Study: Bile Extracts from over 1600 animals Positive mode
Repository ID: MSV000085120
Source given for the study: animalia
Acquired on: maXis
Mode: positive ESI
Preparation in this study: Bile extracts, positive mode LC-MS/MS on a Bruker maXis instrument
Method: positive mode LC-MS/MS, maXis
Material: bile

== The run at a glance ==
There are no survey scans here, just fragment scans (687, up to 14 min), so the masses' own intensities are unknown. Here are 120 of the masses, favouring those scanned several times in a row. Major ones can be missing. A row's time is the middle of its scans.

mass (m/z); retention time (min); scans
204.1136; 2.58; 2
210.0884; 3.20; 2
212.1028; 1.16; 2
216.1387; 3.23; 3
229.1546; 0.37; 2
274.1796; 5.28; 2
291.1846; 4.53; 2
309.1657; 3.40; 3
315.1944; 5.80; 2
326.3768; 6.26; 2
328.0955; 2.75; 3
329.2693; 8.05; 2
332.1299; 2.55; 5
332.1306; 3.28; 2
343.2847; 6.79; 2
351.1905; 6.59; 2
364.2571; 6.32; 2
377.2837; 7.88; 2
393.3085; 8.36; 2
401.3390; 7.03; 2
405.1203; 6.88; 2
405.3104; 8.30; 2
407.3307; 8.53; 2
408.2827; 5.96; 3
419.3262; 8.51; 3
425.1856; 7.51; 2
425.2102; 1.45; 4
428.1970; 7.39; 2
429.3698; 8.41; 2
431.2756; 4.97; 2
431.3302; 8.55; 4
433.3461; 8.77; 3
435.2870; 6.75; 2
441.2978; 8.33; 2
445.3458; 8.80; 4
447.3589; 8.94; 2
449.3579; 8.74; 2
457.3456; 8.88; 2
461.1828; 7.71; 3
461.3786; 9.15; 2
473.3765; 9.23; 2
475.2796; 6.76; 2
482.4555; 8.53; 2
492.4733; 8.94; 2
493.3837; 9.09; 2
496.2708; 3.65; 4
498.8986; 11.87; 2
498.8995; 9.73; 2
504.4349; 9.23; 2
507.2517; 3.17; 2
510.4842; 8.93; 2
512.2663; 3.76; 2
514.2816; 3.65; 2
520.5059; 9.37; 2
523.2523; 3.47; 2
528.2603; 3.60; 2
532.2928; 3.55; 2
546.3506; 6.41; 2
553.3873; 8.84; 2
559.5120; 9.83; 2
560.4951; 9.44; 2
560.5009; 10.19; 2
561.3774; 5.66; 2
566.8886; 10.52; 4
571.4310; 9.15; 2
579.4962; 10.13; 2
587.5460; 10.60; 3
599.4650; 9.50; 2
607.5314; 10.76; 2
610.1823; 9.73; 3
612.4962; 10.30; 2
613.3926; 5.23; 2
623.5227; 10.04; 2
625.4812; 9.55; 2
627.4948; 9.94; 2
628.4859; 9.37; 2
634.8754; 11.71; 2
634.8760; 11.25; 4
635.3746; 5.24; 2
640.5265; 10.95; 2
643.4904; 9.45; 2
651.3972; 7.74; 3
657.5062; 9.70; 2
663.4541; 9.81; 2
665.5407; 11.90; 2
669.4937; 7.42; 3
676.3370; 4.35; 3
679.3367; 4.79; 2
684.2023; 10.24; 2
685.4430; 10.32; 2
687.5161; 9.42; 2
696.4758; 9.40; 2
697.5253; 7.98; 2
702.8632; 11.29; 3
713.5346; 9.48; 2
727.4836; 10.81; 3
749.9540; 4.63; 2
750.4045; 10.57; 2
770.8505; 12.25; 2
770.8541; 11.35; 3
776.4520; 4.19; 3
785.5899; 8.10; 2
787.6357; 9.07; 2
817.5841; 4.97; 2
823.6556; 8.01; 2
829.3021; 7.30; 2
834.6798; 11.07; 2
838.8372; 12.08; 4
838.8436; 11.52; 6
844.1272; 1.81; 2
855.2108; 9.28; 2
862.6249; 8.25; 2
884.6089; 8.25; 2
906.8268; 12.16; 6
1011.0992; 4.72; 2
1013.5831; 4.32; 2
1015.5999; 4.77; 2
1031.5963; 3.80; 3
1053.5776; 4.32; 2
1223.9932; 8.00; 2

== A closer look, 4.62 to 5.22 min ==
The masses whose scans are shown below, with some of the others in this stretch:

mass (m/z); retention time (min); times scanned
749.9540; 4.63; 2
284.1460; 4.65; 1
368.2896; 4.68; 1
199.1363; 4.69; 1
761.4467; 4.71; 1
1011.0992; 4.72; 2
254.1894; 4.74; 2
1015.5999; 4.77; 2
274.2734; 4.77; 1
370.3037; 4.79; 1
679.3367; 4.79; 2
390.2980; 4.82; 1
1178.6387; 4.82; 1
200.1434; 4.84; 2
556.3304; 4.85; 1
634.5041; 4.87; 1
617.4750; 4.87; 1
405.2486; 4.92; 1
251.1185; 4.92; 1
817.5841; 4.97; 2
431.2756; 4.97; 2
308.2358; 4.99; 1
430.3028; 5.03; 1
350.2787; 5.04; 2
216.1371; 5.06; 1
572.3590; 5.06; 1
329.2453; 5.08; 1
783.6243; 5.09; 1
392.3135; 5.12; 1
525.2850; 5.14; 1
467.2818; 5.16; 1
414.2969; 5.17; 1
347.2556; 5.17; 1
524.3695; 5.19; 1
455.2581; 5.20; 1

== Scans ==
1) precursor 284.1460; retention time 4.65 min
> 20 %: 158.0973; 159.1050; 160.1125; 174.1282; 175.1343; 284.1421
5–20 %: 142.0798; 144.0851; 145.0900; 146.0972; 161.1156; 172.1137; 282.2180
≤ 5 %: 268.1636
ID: Tentative composition C18H22NS+. (p = 0.51).
Annotated peaks:
144.0851 C7H14NS+
146.0972 C10H12N+
158.0973 C11H12N+
160.1125 C11H14N+
174.1282 C12H16N+

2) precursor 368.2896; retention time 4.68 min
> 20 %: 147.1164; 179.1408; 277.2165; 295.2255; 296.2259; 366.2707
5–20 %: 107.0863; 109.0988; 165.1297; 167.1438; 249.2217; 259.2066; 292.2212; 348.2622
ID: By mass alone: 167.1438 C11H19O+, 107.0863 C8H11+. Formula: undetermined. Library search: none.

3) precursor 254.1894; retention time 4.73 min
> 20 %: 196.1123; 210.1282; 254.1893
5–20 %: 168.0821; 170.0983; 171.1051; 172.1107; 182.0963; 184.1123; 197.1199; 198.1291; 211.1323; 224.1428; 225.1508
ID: Tentative composition C18H24N+. (p = 0.70).
Annotated peaks:
168.0821 C12H10N+ (C6H14 lost)
172.1107 C12H14N+ (C6H10 lost)
182.0963 C13H12N+ (C5H12 lost)
184.1123 C13H14N+ (C5H10 lost)
196.1123 C14H14N+ (C4H10 lost)
198.1291 C14H16N+ (C4H8 lost)
210.1282 C15H16N+ (C3H8 lost)
224.1428 C16H18N+ (C2H6 lost)
254.1893 C18H24N+ precursor

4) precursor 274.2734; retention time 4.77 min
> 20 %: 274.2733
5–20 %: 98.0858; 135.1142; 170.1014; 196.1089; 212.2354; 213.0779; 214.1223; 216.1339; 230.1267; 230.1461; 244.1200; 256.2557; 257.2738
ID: Tentative composition C16H36NO2+.

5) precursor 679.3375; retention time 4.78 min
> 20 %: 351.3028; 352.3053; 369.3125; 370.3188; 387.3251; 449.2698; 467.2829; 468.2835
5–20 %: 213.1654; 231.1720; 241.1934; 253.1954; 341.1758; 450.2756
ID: Formula: undetermined. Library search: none.

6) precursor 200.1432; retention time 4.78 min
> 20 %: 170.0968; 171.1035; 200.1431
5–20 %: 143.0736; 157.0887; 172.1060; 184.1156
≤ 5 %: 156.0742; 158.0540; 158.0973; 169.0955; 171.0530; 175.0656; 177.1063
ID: C14H18N+; most likely C14H17N as [M+H]+. No structure assigned. (p = 0.96). Likely class: Quinolines and derivatives.
Annotated peaks:
158.0973 C11H12N+ (C3H6 lost)
170.0968 C12H12N+ (C2H6 lost)
200.1431 C14H18N+ precursor

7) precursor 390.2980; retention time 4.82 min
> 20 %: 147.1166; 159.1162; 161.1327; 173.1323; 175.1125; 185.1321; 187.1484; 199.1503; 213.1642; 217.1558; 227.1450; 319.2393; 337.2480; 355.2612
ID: The ion is C24H40NO3+.

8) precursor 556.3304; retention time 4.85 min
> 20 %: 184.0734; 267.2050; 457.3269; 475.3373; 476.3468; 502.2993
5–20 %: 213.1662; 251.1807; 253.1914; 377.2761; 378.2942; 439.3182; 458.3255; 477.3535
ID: Tentatively CC(CCC(O)C(C)C(=O)NCCS(=O)(=O)O)C1CCC2C3C(O)CC4CC(O)CCC4(C)C3CC(O)C12C or a related isomer (C29H51NO8S, [M+H-H2O]+). (p = 0.64). Likely class: Steroids and steroid derivatives. A better scan would help confirm this.
Annotated peaks:
213.1662 C13H25S+
457.3269 C29H45O4+
475.3373 C29H47O5+ (H3NO2S lost)
477.3535 C29H49O5+ (HNO2S lost)
502.2993 C29H44NO4S+ (3 H2O lost)

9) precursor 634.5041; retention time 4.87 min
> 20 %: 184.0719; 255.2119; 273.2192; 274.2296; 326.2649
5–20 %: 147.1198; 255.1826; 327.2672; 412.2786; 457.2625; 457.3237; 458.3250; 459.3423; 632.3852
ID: Tentative composition C38H68NO6+. (p = 0.60).
Annotated peaks:
255.2119 C19H27+
273.2192 C19H29O+
459.3423 C29H47O4+

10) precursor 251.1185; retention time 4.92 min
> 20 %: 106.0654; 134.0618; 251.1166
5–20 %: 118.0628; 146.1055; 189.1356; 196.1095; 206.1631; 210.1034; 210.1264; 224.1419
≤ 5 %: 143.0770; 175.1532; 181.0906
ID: By mass alone: 106.0654 C7H8N+. Formula: undetermined. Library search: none.

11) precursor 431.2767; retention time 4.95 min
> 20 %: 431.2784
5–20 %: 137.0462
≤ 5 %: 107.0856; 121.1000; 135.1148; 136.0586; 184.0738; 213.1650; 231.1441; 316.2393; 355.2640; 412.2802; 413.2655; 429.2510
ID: Neutral losses: H2O to 413.2655. By mass alone: 107.0856 C8H11+. Formula: undetermined. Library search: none.

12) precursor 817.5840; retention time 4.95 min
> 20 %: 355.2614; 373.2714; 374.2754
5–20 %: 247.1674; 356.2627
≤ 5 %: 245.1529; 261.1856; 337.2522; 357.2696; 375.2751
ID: The ion is C48H81O10+. (p = 1.00). Likely class: Steroids and steroid derivatives.
Annotated peaks:
247.1674 C16H23O2+
355.2614 C24H35O2+
373.2714 C24H37O3+

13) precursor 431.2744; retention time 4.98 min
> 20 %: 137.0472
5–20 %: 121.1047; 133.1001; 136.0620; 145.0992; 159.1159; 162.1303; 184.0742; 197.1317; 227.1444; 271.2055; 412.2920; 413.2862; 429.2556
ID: Tentative composition C24H40NaO5+. A better scan would help confirm this.

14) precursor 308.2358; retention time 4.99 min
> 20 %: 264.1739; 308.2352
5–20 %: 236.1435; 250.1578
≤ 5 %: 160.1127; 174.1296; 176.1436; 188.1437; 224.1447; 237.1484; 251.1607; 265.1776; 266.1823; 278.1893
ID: The ion is C22H30N+. (p = 0.97).
Annotated peaks:
160.1127 C11H14N+
176.1436 C12H18N+
188.1437 C13H18N+
224.1447 C16H18N+ (C6H12 lost)
236.1435 C17H18N+ (C5H12 lost)
250.1578 C18H20N+ (C4H10 lost)
264.1739 C19H22N+ (C3H8 lost)
278.1893 C20H24N+ (C2H6 lost)
308.2352 C22H30N+ precursor

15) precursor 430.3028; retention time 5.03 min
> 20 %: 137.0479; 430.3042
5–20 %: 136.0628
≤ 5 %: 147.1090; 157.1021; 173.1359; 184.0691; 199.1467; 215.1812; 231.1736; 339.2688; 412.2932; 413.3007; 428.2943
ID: Neutral losses: H2O to 412.2932. Formula: undetermined. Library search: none.

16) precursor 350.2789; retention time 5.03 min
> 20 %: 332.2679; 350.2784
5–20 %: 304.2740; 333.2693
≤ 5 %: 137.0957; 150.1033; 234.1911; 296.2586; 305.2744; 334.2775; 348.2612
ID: C20H36N3O2+; most likely C20H35N3O2 as [M+H]+. No structure assigned. (p = 0.90).
Annotated peaks:
296.2586 C18H34NO2+ (C2H2N2 lost)
304.2740 C19H34N3+ (CH2O2 lost)
332.2679 C20H34N3O+ (H2O lost)
350.2784 C20H36N3O2+ precursor

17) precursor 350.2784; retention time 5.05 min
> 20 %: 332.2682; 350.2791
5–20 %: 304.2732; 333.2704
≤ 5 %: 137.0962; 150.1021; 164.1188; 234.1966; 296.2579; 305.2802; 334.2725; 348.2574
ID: C20H36N3O2+; most likely C20H35N3O2 as [M+H]+. No structure assigned. (p = 0.89).
Annotated peaks:
164.1188 C9H14N3+
234.1966 C14H24N3+
296.2579 C18H34NO2+ (C2H2N2 lost)
304.2732 C19H34N3+ (CH2O2 lost)
332.2682 C20H34N3O+ (H2O lost)
350.2791 C20H36N3O2+ precursor

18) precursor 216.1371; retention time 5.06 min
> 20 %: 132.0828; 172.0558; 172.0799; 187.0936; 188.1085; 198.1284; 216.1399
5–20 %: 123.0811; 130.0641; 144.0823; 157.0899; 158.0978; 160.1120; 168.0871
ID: The ion is C14H18NO+. A better scan would help confirm this.

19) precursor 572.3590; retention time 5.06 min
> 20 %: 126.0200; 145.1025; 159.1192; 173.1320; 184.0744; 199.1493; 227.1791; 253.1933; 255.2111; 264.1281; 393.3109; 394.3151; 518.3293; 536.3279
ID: Neutral losses: 3 H2O to 518.3293. Formula: undetermined. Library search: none.

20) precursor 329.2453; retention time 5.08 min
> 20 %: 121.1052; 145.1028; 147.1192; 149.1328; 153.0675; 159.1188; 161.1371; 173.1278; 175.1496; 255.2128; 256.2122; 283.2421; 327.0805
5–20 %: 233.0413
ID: Tentative composition C22H33O2+. A better scan would help confirm this. Much of the strong signal is not assigned to this ion.

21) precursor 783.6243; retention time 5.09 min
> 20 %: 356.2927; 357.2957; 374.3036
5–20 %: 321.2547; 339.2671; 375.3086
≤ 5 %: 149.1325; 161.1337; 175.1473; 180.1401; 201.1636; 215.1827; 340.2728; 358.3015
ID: The ion is C48H83N2O6+. (p = 0.94). Likely class: Steroids and steroid derivatives.
Annotated peaks:
149.1325 C11H17+
175.1473 C13H19+
201.1636 C15H21+
339.2671 C24H35O+
356.2927 C24H38NO+
374.3036 C24H40NO2+
Structure candidates for C24H41NO3 [2M+H]+, most likely first:
CC(CCC(N)=O)C1CCC2C3CC(O)C4CC(O)CCC4(C)C3CCC12C (in silico), p=0.17
CC(CCC(N)=O)C1CCC2C3C(O)CC4CC(O)CCC4(C)C3CCC12C, p=0.14
something else, p=0.69

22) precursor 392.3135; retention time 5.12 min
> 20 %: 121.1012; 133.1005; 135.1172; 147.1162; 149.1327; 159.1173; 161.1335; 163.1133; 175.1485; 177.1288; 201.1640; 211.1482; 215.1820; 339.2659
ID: C24H42NO3+; most likely C24H41NO3 as [M+H]+. No structure assigned. (p = 0.96). Likely class: Steroids and steroid derivatives.
Annotated peaks:
121.1012 C9H13+
133.1005 C10H13+
135.1172 C10H15+
147.1162 C11H15+
149.1327 C11H17+
159.1173 C12H15+
161.1335 C12H17+
175.1485 C13H19+
201.1640 C15H21+
211.1482 C16H19+
339.2659 C24H35O+ (2 H2O + NH3 lost)
Structure candidates for C24H41NO3 [M+H]+, most likely first:
CC(CCC(N)=O)C1CCC2C3C(O)CC4CC(O)CCC4(C)C3CCC12C, p=0.24
CC(CCC(N)=O)C1CCC2C3CC(O)C4CC(O)CCC4(C)C3CCC12C (in silico), p=0.08
something else, p=0.68

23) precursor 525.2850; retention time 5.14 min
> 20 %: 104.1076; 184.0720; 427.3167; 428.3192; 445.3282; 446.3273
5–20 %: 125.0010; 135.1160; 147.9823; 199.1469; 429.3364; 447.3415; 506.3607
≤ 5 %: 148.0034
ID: Neutral losses: SO3 to 445.3282. By mass alone: 104.1076 C5H14NO+. Formula: undetermined. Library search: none.

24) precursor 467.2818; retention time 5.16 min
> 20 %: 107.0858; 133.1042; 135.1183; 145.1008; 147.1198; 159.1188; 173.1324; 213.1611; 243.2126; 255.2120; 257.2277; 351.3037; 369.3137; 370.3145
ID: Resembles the [M+H-2H2O]+ spectrum of a known compound (CC(CCCC(C)(O)COS(=O)(=O)O)C1CCC2C3C(O)CC4CC(O)CCC4(C)C3CC(O)C12C, m/z 497.2931); the precursor differs by -CH2O. 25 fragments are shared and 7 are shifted. That gives C26H43O5S+. The link is tentative.
Annotated peaks:
107.0858 C8H11+
133.1042 C7H17S+
145.1008 C11H13+
147.1198 C8H19S+
159.1188 C9H19S+
173.1324 C13H17+
369.3137 C26H41O+ (H2O4S lost)

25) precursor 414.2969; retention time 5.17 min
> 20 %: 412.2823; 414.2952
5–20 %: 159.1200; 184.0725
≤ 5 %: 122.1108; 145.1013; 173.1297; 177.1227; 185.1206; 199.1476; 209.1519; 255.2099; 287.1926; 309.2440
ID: Comes out with scan 22, and the two masses fit one molecule, C24H41NO3, as [M+H]+ there and [M+Na]+ here. From this scan alone: By mass alone: 145.1013 C11H13+. Formula: undetermined. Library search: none.

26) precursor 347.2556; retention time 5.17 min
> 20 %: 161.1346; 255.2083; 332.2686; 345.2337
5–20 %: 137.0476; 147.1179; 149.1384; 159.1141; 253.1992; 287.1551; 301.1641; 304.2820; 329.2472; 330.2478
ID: The ion is C22H35O3+. A better scan would help confirm this. Much of the strong signal is not assigned to this ion.

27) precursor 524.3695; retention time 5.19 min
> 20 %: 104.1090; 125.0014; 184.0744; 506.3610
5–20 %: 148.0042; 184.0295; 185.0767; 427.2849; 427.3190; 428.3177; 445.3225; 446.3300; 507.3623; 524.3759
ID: The ion is C26H55NO7P+. (p = 0.99). Likely class: Glycerophospholipids.
Annotated peaks:
427.3190 C21H48O6P+ (C5H7NO lost)
506.3610 C26H53NO6P+ (H2O lost)
524.3759 C26H55NO7P+ precursor

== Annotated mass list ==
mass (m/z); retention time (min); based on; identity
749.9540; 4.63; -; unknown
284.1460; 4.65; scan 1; tentatively C18H22NS+
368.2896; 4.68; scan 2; unknown
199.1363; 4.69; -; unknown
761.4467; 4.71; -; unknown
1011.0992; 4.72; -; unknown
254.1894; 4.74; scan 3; tentatively C18H24N+
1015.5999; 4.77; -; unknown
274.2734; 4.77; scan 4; tentatively C16H36NO2+
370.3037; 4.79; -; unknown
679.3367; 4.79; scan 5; unknown
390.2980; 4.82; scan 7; probably C24H40NO3+
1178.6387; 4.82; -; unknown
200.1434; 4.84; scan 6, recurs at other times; probably C14H17N [M+H]+ (perhaps background, or a peak's tail)
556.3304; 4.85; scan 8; tentatively CC(CCC(O)C(C)C(=O)NCCS(=O)(=O)O)C1CCC2C3C(O)CC4CC(O)CCC4(C)C3CC(O)C12C or an isomer, C29H51NO8S [M+H-H2O]+
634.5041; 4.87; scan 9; tentatively C38H68NO6+
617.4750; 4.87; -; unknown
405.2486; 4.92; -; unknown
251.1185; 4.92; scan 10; unknown
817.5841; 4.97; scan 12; C48H81O10+
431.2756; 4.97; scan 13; tentatively C24H40NaO5+
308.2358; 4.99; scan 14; C22H30N+
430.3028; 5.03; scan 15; unknown
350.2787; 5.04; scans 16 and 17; probably C20H35N3O2 [M+H]+
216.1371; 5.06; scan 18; probably C14H18NO+
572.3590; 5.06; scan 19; unknown
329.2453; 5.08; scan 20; tentatively C22H33O2+ (the spectrum may be mixed)
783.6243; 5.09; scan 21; C48H83N2O6+
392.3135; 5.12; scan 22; probably C24H41NO3 [M+H]+
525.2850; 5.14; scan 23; unknown
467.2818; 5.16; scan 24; C26H43O5S+
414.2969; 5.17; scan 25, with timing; probably [M+Na]+ of the molecule that gives 392.3135 (C24H41NO3)
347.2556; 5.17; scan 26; probably C22H35O3+ (the spectrum may be mixed)
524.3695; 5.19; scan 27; C26H55NO7P+
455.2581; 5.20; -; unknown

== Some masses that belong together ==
- At 5.12 min, 2 masses probably come from one molecule, C24H41NO3: 392.3135 [M+H]+ and 414.2969 [M+Na]+.